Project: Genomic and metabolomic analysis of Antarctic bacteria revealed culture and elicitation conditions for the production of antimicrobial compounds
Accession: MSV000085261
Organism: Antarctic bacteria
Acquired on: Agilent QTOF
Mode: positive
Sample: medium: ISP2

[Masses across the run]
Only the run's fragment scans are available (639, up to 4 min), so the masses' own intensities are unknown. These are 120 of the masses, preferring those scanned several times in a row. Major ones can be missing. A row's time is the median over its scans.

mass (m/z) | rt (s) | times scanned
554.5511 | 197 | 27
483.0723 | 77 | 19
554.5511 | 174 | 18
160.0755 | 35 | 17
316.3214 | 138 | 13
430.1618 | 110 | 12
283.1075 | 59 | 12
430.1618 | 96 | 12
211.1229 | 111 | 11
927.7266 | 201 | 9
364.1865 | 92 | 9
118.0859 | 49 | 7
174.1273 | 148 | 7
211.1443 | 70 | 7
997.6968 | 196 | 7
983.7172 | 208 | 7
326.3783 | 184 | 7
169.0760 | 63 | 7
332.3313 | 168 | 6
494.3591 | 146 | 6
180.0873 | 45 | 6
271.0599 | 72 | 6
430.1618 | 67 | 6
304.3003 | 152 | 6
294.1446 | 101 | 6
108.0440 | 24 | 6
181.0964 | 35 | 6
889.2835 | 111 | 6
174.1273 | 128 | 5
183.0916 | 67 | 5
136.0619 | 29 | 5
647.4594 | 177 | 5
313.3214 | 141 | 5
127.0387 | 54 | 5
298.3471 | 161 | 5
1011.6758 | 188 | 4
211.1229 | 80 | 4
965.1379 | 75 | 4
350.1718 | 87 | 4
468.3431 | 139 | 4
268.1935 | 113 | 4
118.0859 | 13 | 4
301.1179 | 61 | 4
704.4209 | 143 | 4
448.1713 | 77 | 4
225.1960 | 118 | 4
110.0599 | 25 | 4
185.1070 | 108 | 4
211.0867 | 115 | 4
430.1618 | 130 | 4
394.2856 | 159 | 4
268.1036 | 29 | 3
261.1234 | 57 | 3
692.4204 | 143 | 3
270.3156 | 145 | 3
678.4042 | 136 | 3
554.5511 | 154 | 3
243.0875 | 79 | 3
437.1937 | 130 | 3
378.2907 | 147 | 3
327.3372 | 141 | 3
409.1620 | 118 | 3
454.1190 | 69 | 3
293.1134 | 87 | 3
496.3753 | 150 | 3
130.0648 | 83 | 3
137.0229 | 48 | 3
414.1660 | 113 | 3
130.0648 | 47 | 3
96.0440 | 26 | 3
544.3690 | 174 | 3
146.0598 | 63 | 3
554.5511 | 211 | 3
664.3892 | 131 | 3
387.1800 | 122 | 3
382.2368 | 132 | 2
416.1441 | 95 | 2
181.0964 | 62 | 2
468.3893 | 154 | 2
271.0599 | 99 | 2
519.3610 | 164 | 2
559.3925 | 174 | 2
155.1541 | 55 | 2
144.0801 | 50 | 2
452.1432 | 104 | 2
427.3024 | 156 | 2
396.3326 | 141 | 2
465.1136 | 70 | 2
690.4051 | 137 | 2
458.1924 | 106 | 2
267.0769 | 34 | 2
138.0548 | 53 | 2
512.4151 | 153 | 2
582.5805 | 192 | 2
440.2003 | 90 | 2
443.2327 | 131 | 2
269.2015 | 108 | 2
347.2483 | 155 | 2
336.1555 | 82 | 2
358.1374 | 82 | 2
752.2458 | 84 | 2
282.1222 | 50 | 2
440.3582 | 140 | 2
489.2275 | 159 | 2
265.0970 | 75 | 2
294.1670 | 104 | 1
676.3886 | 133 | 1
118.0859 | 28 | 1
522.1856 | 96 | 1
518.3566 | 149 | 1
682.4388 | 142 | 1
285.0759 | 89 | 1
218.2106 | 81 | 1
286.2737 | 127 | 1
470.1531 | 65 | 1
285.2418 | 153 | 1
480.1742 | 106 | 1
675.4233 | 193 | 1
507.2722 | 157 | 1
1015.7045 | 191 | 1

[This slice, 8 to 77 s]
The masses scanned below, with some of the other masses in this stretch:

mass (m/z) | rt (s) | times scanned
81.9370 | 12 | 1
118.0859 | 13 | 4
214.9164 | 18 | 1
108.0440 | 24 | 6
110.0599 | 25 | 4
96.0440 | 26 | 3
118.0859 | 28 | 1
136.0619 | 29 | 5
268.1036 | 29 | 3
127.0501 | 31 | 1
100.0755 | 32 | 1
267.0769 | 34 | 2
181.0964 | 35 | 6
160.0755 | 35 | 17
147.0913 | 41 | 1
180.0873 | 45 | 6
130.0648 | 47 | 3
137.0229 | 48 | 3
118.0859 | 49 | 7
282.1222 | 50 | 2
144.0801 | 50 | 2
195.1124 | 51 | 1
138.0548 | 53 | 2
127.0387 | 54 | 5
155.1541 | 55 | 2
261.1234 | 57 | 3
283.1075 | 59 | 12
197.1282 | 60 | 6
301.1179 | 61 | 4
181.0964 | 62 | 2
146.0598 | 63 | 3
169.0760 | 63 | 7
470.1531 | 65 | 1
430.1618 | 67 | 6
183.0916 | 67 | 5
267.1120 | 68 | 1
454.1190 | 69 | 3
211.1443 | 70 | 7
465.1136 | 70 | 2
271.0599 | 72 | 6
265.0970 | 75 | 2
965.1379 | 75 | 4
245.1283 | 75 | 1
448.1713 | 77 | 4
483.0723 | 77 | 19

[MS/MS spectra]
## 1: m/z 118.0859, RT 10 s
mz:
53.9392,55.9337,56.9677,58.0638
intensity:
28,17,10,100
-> The ion is C5H12NO2+.

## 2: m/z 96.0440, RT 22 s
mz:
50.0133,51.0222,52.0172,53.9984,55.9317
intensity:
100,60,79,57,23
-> Fragments: 53.9984 C2NO+, 52.0172 C3H2N+, 51.0222 C4H3+. Likely formula C5H5NO ([M+H]+, ion C5H6NO+).
Structure candidates for C5H5NO [M+H]+, most likely first: 0.27 2-Pyridone, O=c1cccc[nH]1 | 0.06 3-hydroxypyridine, Oc1cccnc1 | 0.04 4-imino-2-methylcyclobut-2-en-1-one, Cc1cc(=N)c1=O | 0.63 something else

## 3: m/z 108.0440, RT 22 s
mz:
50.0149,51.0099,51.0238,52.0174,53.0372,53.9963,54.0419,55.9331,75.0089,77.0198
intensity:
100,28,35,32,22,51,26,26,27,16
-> Peaks explained: 53.9963 C2NO+, 53.0372 C4H5+, 52.0174 C3H2N+, 51.0238 C4H3+. The ion is C6H6NO+.

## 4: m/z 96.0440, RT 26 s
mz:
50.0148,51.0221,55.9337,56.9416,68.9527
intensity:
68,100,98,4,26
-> Precursor loses CH3NO to 51.0221. Tentative composition C5H6NO+.

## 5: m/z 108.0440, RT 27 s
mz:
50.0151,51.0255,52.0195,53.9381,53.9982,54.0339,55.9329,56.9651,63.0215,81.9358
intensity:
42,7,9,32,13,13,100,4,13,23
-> Precursor loses CH3NO to 63.0215. The ion is C6H6NO+. This scan alone may not settle the call. Some main peaks are unassigned, so the spectrum may be mixed.

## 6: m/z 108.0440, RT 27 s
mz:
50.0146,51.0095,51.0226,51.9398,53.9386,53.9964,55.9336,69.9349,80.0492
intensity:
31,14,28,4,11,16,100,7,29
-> Precursor loses CO to 80.0492. Likely formula C6H5NO ([M+H]+, ion C6H6NO+). This scan alone may not settle the call.
Structure candidates for C6H5NO [M+H]+, most likely first: 0.13 Pyridine-3-carbaldehyde, O=Cc1cccnc1 | 0.87 something else

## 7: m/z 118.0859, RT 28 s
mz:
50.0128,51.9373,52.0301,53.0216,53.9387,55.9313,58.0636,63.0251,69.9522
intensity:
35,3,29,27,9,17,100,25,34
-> Tentative composition C5H12NO2+. Some main peaks are unassigned, so the spectrum may be mixed.

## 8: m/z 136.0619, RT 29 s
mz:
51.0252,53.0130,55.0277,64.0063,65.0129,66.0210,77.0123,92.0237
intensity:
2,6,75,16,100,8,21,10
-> Assigned ions: 92.0237 C4H2N3+, 77.0123 C4HN2+, 65.0129 C3HN2+, 55.0277 C2H3N2+. [M+H]+ of C5H5N5. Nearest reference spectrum Adenine, Nc1ncnc2[nH]cnc12; the fit is partial, so an isomer is as likely. Compound class: Organoheterocyclic compounds > Imidazopyrimidines.

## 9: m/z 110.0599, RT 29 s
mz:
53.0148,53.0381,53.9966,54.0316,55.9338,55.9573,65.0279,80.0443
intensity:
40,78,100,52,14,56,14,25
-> Precursor loses C4H8 to 53.9966. Tentative composition C6H8NO+. This scan alone may not settle the call. Some main peaks are unassigned, so the spectrum may be mixed.

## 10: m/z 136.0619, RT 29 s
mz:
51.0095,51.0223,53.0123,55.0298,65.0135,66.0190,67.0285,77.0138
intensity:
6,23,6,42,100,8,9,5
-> Fragments: 65.0135 C3HN2+, 55.0298 C2H3N2+. C5H5N5, [M+H]+: Adenine or an isomer (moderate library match). Nc1ncnc2[nH]cnc12. (Organoheterocyclic compounds / Imidazopyrimidines)

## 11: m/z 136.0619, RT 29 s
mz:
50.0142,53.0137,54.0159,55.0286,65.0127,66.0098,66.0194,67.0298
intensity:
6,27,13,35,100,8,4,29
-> Assigned product ions: 67.0298 C3H3N2+, 65.0127 C3HN2+, 55.0286 C2H3N2+, 53.0137 C2HN2+. The ion is C5H6N5+.

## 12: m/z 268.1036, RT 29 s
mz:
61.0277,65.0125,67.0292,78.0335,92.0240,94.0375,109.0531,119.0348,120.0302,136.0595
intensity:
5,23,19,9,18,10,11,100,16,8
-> Fragment formulas: 92.0240 C4H2N3+, 67.0292 C3H3N2+, 65.0125 C3HN2+. [M+H]+ of C10H13N5O4, probably Adenosine, Nc1ncnc2c1ncn2C1OC(CO)C(O)C1O. Likely class: Purine nucleosides.
Structure candidates for C10H13N5O4 [M+H]+, most likely first: 0.76 Adenosine, Nc1ncnc2c1ncn2C1OC(CO)C(O)C1O | 0.24 something else

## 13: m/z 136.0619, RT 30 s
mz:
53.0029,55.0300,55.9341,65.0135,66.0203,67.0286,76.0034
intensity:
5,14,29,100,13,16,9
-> Fragment formulas: 67.0286 C3H3N2+, 65.0135 C3HN2+, 55.0300 C2H3N2+. The ion is C5H6N5+. Possibly formed in the source.

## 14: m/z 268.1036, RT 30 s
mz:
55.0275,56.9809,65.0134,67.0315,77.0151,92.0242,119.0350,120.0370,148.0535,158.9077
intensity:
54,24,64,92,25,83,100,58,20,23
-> Likely formula C10H13N5O4 ([M+H]+, ion C10H14N5O4+). This scan alone may not settle the call.

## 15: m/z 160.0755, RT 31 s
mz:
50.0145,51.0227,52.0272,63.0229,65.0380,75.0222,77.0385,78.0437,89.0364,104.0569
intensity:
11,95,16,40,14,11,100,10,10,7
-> Assigned ions: 77.0385 C6H5+, 51.0227 C4H3+. The ion is C10H10NO+.

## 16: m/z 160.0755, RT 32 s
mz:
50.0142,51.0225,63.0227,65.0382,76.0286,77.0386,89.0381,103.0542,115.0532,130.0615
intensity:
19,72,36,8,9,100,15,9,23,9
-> Peaks explained: 77.0386 C6H5+, 63.0227 C5H3+, 51.0225 C4H3+. The ion is C10H10NO+.

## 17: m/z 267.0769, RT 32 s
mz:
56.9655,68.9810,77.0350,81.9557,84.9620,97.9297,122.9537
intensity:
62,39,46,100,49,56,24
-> Tentative composition C15H11N2O3+. This scan alone may not settle the call. Some main peaks are unassigned, so the spectrum may be mixed.

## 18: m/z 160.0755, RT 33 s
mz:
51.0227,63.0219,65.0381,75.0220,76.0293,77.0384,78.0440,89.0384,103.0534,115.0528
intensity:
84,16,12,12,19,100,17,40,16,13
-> Peaks explained: 77.0384 C6H5+, 51.0227 C4H3+. The ion is C10H10NO+.

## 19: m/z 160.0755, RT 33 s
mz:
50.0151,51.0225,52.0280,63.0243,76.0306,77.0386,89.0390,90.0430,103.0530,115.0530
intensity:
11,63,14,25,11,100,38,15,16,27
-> Fragment formulas: 89.0390 C7H5+, 77.0386 C6H5+, 51.0225 C4H3+. The ion is C10H10NO+.

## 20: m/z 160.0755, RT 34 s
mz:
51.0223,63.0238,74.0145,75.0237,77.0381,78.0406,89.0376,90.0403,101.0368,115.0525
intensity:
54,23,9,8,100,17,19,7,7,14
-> Assigned product ions: 77.0381 C6H5+, 51.0223 C4H3+. The ion is C10H10NO+.

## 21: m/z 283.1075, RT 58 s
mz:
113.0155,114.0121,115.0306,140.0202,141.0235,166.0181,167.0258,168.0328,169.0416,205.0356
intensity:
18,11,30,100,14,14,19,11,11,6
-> The ion is C16H15N2O3+. This scan alone may not settle the call. Some main peaks are unassigned, so the spectrum may be mixed.

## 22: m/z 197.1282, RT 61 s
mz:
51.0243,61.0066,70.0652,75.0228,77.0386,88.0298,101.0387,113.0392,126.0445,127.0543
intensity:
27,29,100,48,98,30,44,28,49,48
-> Assigned product ions: 101.0387 C8H5+, 77.0386 C6H5+, 70.0652 C4H8N+, 51.0243 C4H3+. Likely formula C10H16N2O2 ([M+H]+, ion C10H17N2O2+).

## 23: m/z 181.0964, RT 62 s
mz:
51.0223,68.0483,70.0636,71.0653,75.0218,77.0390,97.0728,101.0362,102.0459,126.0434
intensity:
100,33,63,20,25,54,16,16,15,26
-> The ion is C9H13N2O2+. This scan alone may not settle the call.

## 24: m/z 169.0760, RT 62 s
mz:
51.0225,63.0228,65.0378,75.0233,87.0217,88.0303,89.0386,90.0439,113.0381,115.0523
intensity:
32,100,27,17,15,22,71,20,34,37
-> Fragments: 115.0523 C9H7+, 89.0386 C7H5+, 63.0228 C5H3+. Tentatively Norharman, c1ccc2c(c1)[nH]c1cnccc12 (C11H8N2, [M+H]+).
Structure candidates for C11H8N2 [M+H]+, most likely first: 0.53 Norharman, c1ccc2c(c1)[nH]c1cnccc12 | 0.04 C1=Cc2c[nH]c3cccc(c23)C=N1 | 0.43 something else

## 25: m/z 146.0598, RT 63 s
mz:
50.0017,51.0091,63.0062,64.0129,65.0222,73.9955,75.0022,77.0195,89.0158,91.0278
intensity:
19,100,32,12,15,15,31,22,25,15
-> Tentative composition C9H8NO+. Some main peaks are unassigned, so the spectrum may be mixed.

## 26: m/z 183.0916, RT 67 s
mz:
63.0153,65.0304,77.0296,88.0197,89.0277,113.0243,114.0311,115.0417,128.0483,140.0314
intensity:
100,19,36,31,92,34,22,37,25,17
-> The ion is C12H11N2+. This scan alone may not settle the call. Some main peaks are unassigned, so the spectrum may be mixed.

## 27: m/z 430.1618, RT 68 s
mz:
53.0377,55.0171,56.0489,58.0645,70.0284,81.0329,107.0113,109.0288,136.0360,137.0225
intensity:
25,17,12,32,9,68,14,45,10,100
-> Small ions: 70.0284 C3H4NO+, 58.0645 C3H8N+, 56.0489 C3H6N+, 55.0171 C3H3O+. Candidate ion formulas, none certain: C18H28N3O7S+ 0.09.

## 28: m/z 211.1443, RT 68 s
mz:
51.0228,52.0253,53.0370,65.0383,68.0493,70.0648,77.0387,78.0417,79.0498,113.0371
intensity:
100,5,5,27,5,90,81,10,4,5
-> Assigned ions: 70.0648 C4H8N+, 51.0228 C4H3+. Likely formula C11H18N2O2 ([M+H]+, ion C11H19N2O2+).

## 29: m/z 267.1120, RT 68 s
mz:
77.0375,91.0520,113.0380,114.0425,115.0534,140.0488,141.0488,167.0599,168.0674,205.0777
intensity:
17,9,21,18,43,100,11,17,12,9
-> Tentative composition C16H15N2O2+. This ion alone may not settle the call.

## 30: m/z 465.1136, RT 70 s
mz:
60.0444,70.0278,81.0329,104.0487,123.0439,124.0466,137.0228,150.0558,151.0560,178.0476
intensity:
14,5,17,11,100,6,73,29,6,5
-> Assigned product ions: 150.0558 C8H8NO2+, 137.0228 C7H5O3+, 123.0439 C7H7O2+. Tentatively 2,3-dihydroxy-N-benzoylserine dimer, O=C(NC(COC(=O)C(CO)NC(=O)c1cccc(O)c1O)C(=O)O)c1cccc(O)c1O (C20H20N2O11, [M+H]+).
Structure candidates for C20H20N2O11 [M+H]+, most likely first: 0.53 2,3-dihydroxy-N-benzoylserine dimer, O=C(NC(COC(=O)C(CO)NC(=O)c1cccc(O)c1O)C(=O)O)c1cccc(O)c1O | 0.04 O=C(NC(CO)C(=O)N(C(=O)c1cccc(O)c1O)C(CO)C(=O)O)c1cccc(O)c1O | 0.04 NC(CO)C(=O)OCC(C(=O)O)N(C(=O)c1cccc(O)c1O)C(=O)c1cccc(O)c1O | 0.39 something else

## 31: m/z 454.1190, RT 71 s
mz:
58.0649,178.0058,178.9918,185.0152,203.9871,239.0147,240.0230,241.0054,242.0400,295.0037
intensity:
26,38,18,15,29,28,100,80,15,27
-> Small ions: 58.0649 C3H8N+.

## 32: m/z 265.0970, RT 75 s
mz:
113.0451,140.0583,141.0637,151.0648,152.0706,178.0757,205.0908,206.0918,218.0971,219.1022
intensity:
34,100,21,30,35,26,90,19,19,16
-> Tentative composition C16H13N2O2+. This scan alone may not settle the call.

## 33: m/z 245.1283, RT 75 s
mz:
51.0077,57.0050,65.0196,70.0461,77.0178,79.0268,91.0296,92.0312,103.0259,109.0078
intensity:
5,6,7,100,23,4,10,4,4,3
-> Tentative composition C14H17N2O2+. This scan alone may not settle the call. Some main peaks are unassigned, so the spectrum may be mixed.

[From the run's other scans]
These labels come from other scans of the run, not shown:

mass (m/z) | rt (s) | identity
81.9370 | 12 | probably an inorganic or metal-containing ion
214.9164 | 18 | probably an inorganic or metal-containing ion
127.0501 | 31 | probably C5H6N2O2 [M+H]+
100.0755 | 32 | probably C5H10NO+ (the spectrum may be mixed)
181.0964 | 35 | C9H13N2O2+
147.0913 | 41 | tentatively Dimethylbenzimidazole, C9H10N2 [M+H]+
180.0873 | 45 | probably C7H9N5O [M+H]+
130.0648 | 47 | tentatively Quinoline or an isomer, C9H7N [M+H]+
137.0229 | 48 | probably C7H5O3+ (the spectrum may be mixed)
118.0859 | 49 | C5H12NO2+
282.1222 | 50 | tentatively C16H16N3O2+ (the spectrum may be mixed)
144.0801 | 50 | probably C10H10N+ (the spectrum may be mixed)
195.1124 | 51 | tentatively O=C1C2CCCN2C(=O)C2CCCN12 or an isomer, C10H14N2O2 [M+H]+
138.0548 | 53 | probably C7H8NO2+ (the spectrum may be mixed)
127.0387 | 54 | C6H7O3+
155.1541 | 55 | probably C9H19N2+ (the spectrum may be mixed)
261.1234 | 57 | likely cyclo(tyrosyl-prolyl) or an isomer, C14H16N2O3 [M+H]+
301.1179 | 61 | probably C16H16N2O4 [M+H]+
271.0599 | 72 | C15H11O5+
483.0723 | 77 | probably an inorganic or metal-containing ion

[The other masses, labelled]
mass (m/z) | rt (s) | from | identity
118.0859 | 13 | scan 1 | C5H12NO2+
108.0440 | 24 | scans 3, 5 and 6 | probably C6H5NO [M+H]+
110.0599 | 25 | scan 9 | tentatively C6H8NO+ (the spectrum may be mixed)
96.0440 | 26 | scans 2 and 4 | probably C5H5NO [M+H]+
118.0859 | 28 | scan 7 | tentatively C5H12NO2+ (the spectrum may be mixed)
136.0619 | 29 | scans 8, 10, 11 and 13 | tentatively Adenine or an isomer, C5H5N5 [M+H]+
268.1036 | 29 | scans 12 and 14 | likely Adenosine, C10H13N5O4 [M+H]+
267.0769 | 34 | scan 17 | tentatively C15H11N2O3+ (the spectrum may be mixed)
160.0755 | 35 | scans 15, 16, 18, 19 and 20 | C10H10NO+
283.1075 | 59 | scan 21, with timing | probably C16H15N2O3+ (the spectrum may be mixed), though it may just be [M+Na]+ of the molecule that gives 261.1234 (likely cyclo(tyrosyl-prolyl) or an isomer)
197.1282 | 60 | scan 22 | probably C10H16N2O2 [M+H]+
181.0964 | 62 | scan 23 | probably C9H13N2O2+
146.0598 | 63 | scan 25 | tentatively C9H8NO+ (the spectrum may be mixed)
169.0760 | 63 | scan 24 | tentatively Norharman, C11H8N2 [M+H]+
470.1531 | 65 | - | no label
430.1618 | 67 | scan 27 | no label
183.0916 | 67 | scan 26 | probably C12H11N2+ (the spectrum may be mixed)
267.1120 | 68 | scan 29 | tentatively C16H15N2O2+
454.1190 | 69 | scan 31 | no label
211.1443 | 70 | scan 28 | probably C11H18N2O2 [M+H]+
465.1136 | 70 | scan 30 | tentatively 2,3-dihydroxy-N-benzoylserine dimer, C20H20N2O11 [M+H]+
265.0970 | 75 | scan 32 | tentatively C16H13N2O2+
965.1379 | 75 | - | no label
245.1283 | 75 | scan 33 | tentatively C14H17N2O2+ (the spectrum may be mixed)
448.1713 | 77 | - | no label